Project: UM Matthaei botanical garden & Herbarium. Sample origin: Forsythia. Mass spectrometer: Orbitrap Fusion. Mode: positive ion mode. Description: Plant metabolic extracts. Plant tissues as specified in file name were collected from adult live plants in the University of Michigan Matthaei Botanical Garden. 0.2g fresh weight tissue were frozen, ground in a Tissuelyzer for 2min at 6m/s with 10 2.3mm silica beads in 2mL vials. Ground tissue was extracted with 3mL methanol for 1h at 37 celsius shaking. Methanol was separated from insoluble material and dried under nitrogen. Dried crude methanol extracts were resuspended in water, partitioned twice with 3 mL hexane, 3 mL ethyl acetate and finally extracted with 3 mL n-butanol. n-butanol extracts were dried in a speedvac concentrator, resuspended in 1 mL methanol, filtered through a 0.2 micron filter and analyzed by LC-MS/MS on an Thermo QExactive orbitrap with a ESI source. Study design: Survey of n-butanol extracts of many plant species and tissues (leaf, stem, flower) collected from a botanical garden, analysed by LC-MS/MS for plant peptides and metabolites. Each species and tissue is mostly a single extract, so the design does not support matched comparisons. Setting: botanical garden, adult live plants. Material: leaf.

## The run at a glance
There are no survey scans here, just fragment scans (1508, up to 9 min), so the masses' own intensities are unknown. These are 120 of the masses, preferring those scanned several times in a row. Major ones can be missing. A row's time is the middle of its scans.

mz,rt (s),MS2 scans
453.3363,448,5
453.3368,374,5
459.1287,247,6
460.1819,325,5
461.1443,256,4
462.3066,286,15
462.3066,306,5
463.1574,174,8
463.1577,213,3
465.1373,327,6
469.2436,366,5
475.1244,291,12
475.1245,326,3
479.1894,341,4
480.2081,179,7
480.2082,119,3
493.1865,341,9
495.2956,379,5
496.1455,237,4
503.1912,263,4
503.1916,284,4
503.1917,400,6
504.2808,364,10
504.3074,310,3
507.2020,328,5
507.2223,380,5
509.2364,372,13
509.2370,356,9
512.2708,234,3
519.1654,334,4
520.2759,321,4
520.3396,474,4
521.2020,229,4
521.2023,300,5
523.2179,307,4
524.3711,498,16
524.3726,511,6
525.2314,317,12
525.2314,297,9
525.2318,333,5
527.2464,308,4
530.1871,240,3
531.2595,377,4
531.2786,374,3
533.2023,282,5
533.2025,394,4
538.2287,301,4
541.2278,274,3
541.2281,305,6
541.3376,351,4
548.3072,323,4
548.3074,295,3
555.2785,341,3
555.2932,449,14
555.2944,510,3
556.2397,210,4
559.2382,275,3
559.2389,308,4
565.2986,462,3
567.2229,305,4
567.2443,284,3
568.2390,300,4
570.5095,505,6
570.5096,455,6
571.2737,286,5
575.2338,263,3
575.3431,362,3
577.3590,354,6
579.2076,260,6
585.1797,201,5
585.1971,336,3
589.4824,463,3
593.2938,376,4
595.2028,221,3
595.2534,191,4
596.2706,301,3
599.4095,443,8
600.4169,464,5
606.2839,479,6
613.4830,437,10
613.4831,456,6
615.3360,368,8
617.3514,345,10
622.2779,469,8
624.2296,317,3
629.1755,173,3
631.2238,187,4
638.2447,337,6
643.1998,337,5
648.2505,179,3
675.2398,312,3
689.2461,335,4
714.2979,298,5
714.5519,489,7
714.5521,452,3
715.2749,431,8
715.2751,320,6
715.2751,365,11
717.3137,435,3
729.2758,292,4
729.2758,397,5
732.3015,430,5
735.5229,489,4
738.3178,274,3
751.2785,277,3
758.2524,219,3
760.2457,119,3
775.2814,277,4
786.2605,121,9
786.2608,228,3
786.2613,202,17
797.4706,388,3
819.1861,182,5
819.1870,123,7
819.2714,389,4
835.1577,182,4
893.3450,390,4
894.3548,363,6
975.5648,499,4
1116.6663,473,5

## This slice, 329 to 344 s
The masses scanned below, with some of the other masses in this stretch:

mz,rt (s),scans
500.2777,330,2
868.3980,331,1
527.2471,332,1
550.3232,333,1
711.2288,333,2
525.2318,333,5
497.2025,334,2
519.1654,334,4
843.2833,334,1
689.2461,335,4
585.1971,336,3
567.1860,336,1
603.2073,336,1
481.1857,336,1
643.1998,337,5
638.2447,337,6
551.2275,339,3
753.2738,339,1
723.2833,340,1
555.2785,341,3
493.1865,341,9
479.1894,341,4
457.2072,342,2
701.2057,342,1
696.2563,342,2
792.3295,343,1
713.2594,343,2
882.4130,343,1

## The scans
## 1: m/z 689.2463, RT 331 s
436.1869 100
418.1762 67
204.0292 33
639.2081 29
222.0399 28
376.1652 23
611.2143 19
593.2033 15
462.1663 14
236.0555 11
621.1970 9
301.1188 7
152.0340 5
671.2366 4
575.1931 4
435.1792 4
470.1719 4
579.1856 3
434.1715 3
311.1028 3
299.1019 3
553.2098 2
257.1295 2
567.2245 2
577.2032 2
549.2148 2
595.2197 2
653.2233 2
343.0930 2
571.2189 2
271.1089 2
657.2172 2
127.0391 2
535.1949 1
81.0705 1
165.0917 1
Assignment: Ion C35H37N4O11+, likely [M+H]+ of C35H36N4O11; structure open. Confidence 0.96. Likely class: Tetrapyrroles and derivatives.
Assigned peaks: 639.2081: C34H31N4O9+; 611.2143: C33H31N4O8+; 462.1663: C25H24N3O6+; 436.1869: C24H26N3O5+; 418.1762: C24H24N3O4+; 376.1652: C19H24N2O6+•; 301.1188: C16H17N2O4+; 236.0555: C11H10NO5+; 222.0399: C10H8NO5+; 204.0292: C10H6NO4+; 152.0340: C7H6NO3+

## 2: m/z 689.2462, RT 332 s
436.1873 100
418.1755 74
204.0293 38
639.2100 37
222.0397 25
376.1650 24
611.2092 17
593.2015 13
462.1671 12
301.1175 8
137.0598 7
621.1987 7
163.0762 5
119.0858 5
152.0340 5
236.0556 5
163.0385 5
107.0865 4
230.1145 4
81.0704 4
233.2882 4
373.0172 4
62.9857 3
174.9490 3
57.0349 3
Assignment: Ion C35H37N4O11+, likely [M+H]+ of C35H36N4O11; structure open. Confidence 0.95. Likely class: Tetrapyrroles and derivatives.
Assigned peaks: 639.2100: C34H31N4O9+; 621.1987: C34H29N4O8+; 462.1671: C25H24N3O6+; 436.1873: C24H26N3O5+; 418.1755: C21H26N2O7+•; 376.1650: C19H24N2O6+•; 236.0556: C11H10NO5+; 230.1145: C9H16N3O4+; 222.0397: C10H8NO5+; 204.0293: C10H6NO4+; 163.0762: C10H11O2+; 152.0340: C7H6NO3+; 137.0598: C8H9O2+; 119.0858: C9H11+; 107.0865: C8H11+

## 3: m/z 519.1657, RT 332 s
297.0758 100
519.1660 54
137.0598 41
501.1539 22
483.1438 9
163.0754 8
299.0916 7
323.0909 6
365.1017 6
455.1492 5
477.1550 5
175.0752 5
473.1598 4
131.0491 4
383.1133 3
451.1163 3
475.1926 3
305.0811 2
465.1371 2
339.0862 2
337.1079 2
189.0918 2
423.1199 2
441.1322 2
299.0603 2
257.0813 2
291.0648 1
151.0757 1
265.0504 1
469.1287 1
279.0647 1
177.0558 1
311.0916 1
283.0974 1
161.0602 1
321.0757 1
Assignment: Ion C29H27O9+, likely [M+H]+ of C29H26O9; structure open. Confidence 0.99.
Assigned peaks: 519.1660: C29H27O9+ precursor; 501.1539: C29H25O8+; 483.1438: C29H23O7+; 477.1550: C27H25O8+; 473.1598: C28H25O7+; 455.1492: C28H23O6+; 365.1017: C21H17O6+; 299.0916: C17H15O5+; 297.0758: C17H13O5+; 175.0752: C11H11O2+; 163.0754: C10H11O2+; 137.0598: C8H9O2+

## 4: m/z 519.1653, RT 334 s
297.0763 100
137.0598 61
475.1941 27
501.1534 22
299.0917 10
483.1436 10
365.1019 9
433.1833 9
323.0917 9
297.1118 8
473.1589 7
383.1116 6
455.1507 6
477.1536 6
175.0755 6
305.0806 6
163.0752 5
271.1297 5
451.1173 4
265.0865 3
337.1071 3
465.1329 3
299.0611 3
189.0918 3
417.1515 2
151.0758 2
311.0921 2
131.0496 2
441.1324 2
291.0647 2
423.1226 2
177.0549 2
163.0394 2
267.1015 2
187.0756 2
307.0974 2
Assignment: Formula candidates: C21H31N2O11S+ 0.16.

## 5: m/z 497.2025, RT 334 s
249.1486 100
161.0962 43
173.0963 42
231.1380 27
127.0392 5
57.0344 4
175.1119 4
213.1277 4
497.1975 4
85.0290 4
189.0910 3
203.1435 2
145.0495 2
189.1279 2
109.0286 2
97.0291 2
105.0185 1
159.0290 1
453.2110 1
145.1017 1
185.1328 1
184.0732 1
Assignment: Composition C24H33O11+; not identified further. Confidence 0.99.
Assigned peaks: 497.1975: C24H33O11+ precursor; 249.1486: C15H21O3+; 231.1380: C15H19O2+; 173.0963: C12H13O+; 161.0962: C11H13O+; 127.0392: C6H7O3+; 57.0344: C3H5O+

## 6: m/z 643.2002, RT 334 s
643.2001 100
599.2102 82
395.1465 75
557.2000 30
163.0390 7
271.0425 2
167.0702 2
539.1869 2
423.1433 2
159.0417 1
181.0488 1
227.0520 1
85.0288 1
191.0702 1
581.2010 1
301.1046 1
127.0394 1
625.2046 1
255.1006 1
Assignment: Ion C30H36NaO14+, likely [M+Na]+ of C30H36O14; structure open. Confidence 0.98.
Possible structures for C30H36O14 [M+Na]+ (probability): COc1ccc(CC2COC(=O)C2Cc2ccc(OC3OC(COC(=O)CC(=O)O)C(O)C(O)C3O)c(OC)c2)cc1OC (in silico) (7%); COc1ccc(CC2C(=O)OCC2Cc2ccc(OC3OC(COC(=O)CC(=O)O)C(O)C(O)C3O)c(OC)c2)cc1OC (in silico) (4%); something else (89%)
Assigned peaks: 643.2001: C30H36NaO14+ precursor; 599.2102: C29H36NaO12+; 557.2000: C27H34NaO11+; 395.1465: C21H24NaO6+; 163.0390: C9H7O3+

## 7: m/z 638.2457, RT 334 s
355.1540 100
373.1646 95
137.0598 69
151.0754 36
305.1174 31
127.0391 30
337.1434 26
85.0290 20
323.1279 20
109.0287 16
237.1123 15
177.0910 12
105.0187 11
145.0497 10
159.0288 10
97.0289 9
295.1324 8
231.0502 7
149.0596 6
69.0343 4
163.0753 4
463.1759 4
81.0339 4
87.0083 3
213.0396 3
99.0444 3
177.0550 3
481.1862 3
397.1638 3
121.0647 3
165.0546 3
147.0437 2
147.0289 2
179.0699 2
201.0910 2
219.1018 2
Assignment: Comes out with scan 6, and together they fit one molecule, C30H36O14, as [M+Na]+ there and [M+NH4]+ here. The ion is then C30H40NO14+.
Possible structures for C30H36O14 [M+NH4]+ (probability): COc1ccc(CC2COC(=O)C2Cc2ccc(OC3OC(COC(=O)CC(=O)O)C(O)C(O)C3O)c(OC)c2)cc1OC (in silico) (14%); something else (86%)
Assigned peaks: 373.1646: C21H25O6+; 355.1540: C21H23O5+; 337.1434: C21H21O4+; 323.1279: C20H19O4+; 305.1174: C20H17O3+; 237.1123: C13H17O4+; 231.0502: C9H11O7+; 177.0910: C11H13O2+; 163.0753: C10H11O2+; 159.0288: C6H7O5+; 151.0754: C9H11O2+; 149.0596: C9H9O2+; 145.0497: C6H9O4+; 137.0598: C8H9O2+; 127.0391: C6H7O3+; 109.0287: C6H5O2+; 105.0187: C3H5O4+; 97.0289: C5H5O2+; 85.0290: C4H5O2+; 69.0343: C4H5O+

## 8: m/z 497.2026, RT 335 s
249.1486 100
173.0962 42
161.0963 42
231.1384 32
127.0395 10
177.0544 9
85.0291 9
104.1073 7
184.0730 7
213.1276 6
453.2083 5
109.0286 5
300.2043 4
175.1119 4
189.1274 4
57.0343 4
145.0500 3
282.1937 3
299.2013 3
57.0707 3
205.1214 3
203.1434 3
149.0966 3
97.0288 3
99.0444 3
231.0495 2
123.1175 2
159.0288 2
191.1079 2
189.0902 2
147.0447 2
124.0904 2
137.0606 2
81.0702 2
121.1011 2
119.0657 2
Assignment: Ion C24H33O11+, likely [M+H]+ of C24H32O11; structure open. Confidence 0.80.
Assigned peaks: 249.1486: C15H21O3+; 231.1384: C15H19O2+; 213.1276: C15H17O+; 177.0544: C10H9O3+; 175.1119: C12H15O+; 173.0962: C12H13O+; 161.0963: C11H13O+; 127.0395: C6H7O3+; 109.0286: C6H5O2+; 85.0291: C4H5O2+

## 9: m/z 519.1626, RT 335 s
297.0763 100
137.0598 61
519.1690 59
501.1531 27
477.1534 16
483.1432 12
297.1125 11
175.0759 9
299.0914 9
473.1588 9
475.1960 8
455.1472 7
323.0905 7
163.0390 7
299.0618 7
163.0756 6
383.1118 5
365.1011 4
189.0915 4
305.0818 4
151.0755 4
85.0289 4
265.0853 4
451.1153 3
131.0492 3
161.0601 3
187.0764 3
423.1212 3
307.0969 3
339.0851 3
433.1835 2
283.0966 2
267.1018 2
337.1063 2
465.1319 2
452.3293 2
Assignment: Ion C29H27O9+, likely [M+H]+ of C29H26O9; structure open. Confidence 0.98.
Assigned peaks: 519.1690: C29H27O9+ precursor; 305.0818: C19H13O4+; 299.0914: C17H15O5+; 297.1125: C18H17O4+; 297.0763: C17H13O5+; 189.0915: C12H13O2+; 175.0759: C11H11O2+; 163.0756: C10H11O2+; 163.0390: C9H7O3+; 137.0598: C8H9O2+

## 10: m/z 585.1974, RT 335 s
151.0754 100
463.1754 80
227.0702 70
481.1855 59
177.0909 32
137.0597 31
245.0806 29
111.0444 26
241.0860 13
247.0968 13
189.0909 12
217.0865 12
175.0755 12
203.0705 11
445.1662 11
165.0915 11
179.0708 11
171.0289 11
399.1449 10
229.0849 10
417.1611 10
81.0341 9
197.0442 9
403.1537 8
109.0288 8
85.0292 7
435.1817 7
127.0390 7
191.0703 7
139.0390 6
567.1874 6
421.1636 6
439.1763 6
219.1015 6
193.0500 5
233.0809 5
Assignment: Composition C30H33O12+; not identified further. Confidence 0.96.
Assigned peaks: 567.1874: C30H31O11+; 481.1855: C27H29O8+; 463.1754: C27H27O7+; 445.1662: C27H25O6+; 439.1763: C25H27O7+; 435.1817: C26H27O6+; 403.1537: C25H23O5+; 399.1449: C22H23O7+; 247.0968: C14H15O4+; 241.0860: C15H13O3+; 233.0809: C13H13O4+; 227.0702: C14H11O3+; 219.1015: C13H15O3+; 217.0865: C13H13O3+; 203.0705: C12H11O3+; 197.0442: C9H9O5+; 193.0500: C10H9O4+; 191.0703: C11H11O3+; 189.0909: C12H13O2+; 179.0708: C10H11O3+; 177.0909: C11H13O2+; 175.0755: C11H11O2+; 171.0289: C7H7O5+; 165.0915: C10H13O2+; 151.0754: C9H11O2+; 139.0390: C7H7O3+; 137.0597: C8H9O2+; 127.0390: C6H7O3+; 111.0444: C6H7O2+; 109.0288: C6H5O2+; 85.0292: C4H5O2+; 81.0341: C5H5O+

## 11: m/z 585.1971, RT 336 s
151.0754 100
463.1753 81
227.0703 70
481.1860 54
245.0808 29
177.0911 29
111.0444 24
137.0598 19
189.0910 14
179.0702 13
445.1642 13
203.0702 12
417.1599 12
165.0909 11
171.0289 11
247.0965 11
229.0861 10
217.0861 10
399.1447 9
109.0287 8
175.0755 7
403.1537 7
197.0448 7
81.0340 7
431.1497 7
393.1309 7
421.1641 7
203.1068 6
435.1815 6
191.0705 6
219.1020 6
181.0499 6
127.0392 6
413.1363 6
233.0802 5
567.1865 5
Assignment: Composition C30H33O12+; not identified further. Confidence 0.96.
Assigned peaks: 567.1865: C30H31O11+; 481.1860: C27H29O8+; 463.1753: C27H27O7+; 445.1642: C27H25O6+; 435.1815: C26H27O6+; 431.1497: C26H23O6+; 403.1537: C25H23O5+; 399.1447: C22H23O7+; 247.0965: C14H15O4+; 245.0808: C14H13O4+; 229.0861: C14H13O3+; 227.0703: C14H11O3+; 219.1020: C13H15O3+; 217.0861: C13H13O3+; 203.1068: C13H15O2+; 203.0702: C12H11O3+; 197.0448: C9H9O5+; 191.0705: C11H11O3+; 189.0910: C12H13O2+; 181.0499: C9H9O4+; 179.0702: C10H11O3+; 177.0911: C11H13O2+; 175.0755: C11H11O2+; 171.0289: C7H7O5+; 165.0909: C10H13O2+; 151.0754: C9H11O2+; 137.0598: C8H9O2+; 127.0392: C6H7O3+; 111.0444: C6H7O2+; 109.0287: C6H5O2+; 81.0340: C5H5O+

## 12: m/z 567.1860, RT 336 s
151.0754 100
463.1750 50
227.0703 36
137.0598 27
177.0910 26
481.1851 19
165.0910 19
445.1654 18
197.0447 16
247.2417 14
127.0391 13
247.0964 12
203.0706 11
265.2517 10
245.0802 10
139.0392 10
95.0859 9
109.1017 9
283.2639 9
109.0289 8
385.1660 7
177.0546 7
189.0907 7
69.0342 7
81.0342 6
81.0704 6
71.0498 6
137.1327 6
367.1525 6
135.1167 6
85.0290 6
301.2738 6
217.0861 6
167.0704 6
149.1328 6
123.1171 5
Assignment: Composition C30H31O11+; not identified further. Another ion of the same compound would help confirm this. Confidence 0.92.
Assigned peaks: 463.1750: C27H27O7+; 445.1654: C27H25O6+; 385.1660: C22H25O6+; 247.0964: C14H15O4+; 227.0703: C14H11O3+; 217.0861: C13H13O3+; 203.0706: C12H11O3+; 197.0447: C9H9O5+; 189.0907: C12H13O2+; 177.0910: C11H13O2+; 177.0546: C10H9O3+; 167.0704: C9H11O3+; 165.0910: C10H13O2+; 151.0754: C9H11O2+; 149.1328: C11H17+; 139.0392: C7H7O3+; 137.1327: C10H17+; 137.0598: C8H9O2+; 135.1167: C10H15+; 127.0391: C6H7O3+; 123.1171: C9H15+; 109.1017: C8H13+; 109.0289: C6H5O2+; 95.0859: C7H11+; 85.0290: C4H5O2+; 81.0704: C6H9+; 81.0342: C5H5O+; 71.0498: C4H7O+; 69.0342: C4H5O+

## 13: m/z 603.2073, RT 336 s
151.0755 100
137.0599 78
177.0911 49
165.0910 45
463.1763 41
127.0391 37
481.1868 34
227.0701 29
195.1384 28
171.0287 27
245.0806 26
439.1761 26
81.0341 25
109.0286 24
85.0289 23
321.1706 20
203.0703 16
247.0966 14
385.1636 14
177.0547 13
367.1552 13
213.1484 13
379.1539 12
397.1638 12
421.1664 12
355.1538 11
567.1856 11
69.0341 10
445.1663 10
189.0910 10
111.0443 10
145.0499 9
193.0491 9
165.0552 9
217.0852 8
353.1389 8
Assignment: Tentative composition C30H35O13+. Confidence 0.87.
Assigned peaks: 567.1856: C30H31O11+; 481.1868: C27H29O8+; 463.1763: C27H27O7+; 445.1663: C27H25O6+; 439.1761: C25H27O7+; 421.1664: C25H25O6+; 379.1539: C23H23O5+; 367.1552: C22H23O5+; 355.1538: C21H23O5+; 353.1389: C21H21O5+; 321.1706: C18H25O5+; 247.0966: C14H15O4+; 245.0806: C14H13O4+; 227.0701: C14H11O3+; 213.1484: C12H21O3+; 203.0703: C12H11O3+; 195.1384: C12H19O2+; 189.0910: C12H13O2+; 177.0911: C11H13O2+; 177.0547: C10H9O3+; 171.0287: C7H7O5+; 165.0910: C10H13O2+; 165.0552: C9H9O3+; 151.0755: C9H11O2+; 145.0499: C6H9O4+; 137.0599: C8H9O2+; 127.0391: C6H7O3+; 111.0443: C6H7O2+; 109.0286: C6H5O2+; 85.0289: C4H5O2+; 81.0341: C5H5O+; 69.0341: C4H5O+

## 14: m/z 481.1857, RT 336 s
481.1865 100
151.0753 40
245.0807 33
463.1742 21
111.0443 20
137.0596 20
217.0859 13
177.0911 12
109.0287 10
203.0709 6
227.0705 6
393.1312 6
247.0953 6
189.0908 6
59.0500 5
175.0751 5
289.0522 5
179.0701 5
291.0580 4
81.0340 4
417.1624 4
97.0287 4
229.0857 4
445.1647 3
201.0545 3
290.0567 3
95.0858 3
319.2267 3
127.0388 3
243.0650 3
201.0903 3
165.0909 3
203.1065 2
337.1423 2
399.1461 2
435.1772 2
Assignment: Tentative composition C22H32NaO10+. The selected precursor is its M+2 isotope peak. Confidence 0.63.

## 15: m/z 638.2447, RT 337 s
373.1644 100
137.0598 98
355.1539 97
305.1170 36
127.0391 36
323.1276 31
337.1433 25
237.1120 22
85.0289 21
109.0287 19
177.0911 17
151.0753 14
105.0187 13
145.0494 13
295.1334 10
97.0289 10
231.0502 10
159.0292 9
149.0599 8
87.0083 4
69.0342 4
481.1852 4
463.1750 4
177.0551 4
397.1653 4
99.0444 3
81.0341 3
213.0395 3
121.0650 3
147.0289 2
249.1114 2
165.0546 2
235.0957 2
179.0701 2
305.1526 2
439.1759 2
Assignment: Appears at about the same time as scan 6, and together they fit one molecule, C30H36O14, as [M+Na]+ there and [M+NH4]+ here. That would make the ion C30H40NO14+.
Possible structures for C30H36O14 [M+NH4]+ (probability): COc1ccc(CC2COC(=O)C2Cc2ccc(OC3OC(COC(=O)CC(=O)O)C(O)C(O)C3O)c(OC)c2)cc1OC (in silico) (14%); something else (86%)
Assigned peaks: 373.1644: C21H25O6+; 355.1539: C21H23O5+; 337.1433: C21H21O4+; 323.1276: C20H19O4+; 305.1170: C20H17O3+; 295.1334: C19H19O3+; 237.1120: C13H17O4+; 231.0502: C9H11O7+; 177.0911: C11H13O2+; 159.0292: C6H7O5+; 151.0753: C9H11O2+; 149.0599: C9H9O2+; 145.0494: C6H9O4+; 137.0598: C8H9O2+; 127.0391: C6H7O3+; 109.0287: C6H5O2+; 105.0187: C3H5O4+; 97.0289: C5H5O2+; 87.0083: C3H3O3+; 85.0289: C4H5O2+

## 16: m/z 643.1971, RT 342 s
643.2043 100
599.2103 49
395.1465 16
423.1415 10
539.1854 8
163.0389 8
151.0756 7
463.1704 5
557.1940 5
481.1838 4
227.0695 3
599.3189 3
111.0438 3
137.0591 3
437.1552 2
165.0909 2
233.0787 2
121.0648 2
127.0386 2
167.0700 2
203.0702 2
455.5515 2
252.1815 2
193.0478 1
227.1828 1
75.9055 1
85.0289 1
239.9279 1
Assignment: Ion C30H36NaO14+, likely [M+Na]+ of C30H36O14; structure open. A better scan would help confirm this. Confidence 0.72.
Assigned peaks: 643.2043: C30H36NaO14+ precursor; 599.2103: C29H36NaO12+; 481.1838: C25H30NaO8+; 423.1415: C22H24NaO7+; 395.1465: C21H24NaO6+; 233.0787: C11H14NaO4+; 227.0695: C12H12NaO3+; 165.0909: C10H13O2+; 163.0389: C9H7O3+; 151.0756: C9H11O2+; 137.0591: C8H9O2+; 121.0648: C8H9O+; 111.0438: C6H7O2+

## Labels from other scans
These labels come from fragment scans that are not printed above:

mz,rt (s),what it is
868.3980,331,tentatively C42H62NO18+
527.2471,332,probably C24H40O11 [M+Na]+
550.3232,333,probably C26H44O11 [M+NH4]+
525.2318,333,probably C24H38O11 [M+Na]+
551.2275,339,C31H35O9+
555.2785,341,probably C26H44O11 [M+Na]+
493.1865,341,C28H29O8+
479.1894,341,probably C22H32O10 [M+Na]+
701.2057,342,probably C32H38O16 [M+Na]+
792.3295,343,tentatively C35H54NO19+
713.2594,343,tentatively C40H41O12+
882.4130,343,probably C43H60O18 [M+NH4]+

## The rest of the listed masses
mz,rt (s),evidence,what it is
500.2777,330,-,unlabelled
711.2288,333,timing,probably [M+Na]+ of the molecule that gives 689.2461 (C35H36N4O11)
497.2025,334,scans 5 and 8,probably C24H32O11 [M+H]+
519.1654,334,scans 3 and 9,probably C29H26O9 [M+H]+
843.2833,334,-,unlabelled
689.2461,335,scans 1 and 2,probably C35H36N4O11 [M+H]+
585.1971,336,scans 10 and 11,C30H33O12+
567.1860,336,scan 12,probably C30H31O11+
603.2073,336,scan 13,tentatively C30H35O13+
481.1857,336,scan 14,perhaps an isotope peak of C22H32NaO10+
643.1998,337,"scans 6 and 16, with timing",probably [M+Na]+ of the molecule that gives 638.2447 (C30H36O14)
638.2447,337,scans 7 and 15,probably C30H36O14 [M+NH4]+
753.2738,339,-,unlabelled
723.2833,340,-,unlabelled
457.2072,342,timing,probably [M+H]+ of the molecule that gives 479.1894 (C22H32O10)
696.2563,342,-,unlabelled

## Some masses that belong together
- At 335 s, 2 masses probably come from one molecule, C35H36N4O11: 689.2461 [M+H]+ and 711.2288 [M+Na]+.
- At 337 s, 2 masses probably come from one molecule, C30H36O14: 638.2447 [M+NH4]+ and 643.1998 [M+Na]+.
- At 341 s, 2 masses probably come from one molecule, C22H32O10: 479.1894 [M+Na]+ and 457.2072 [M+H]+.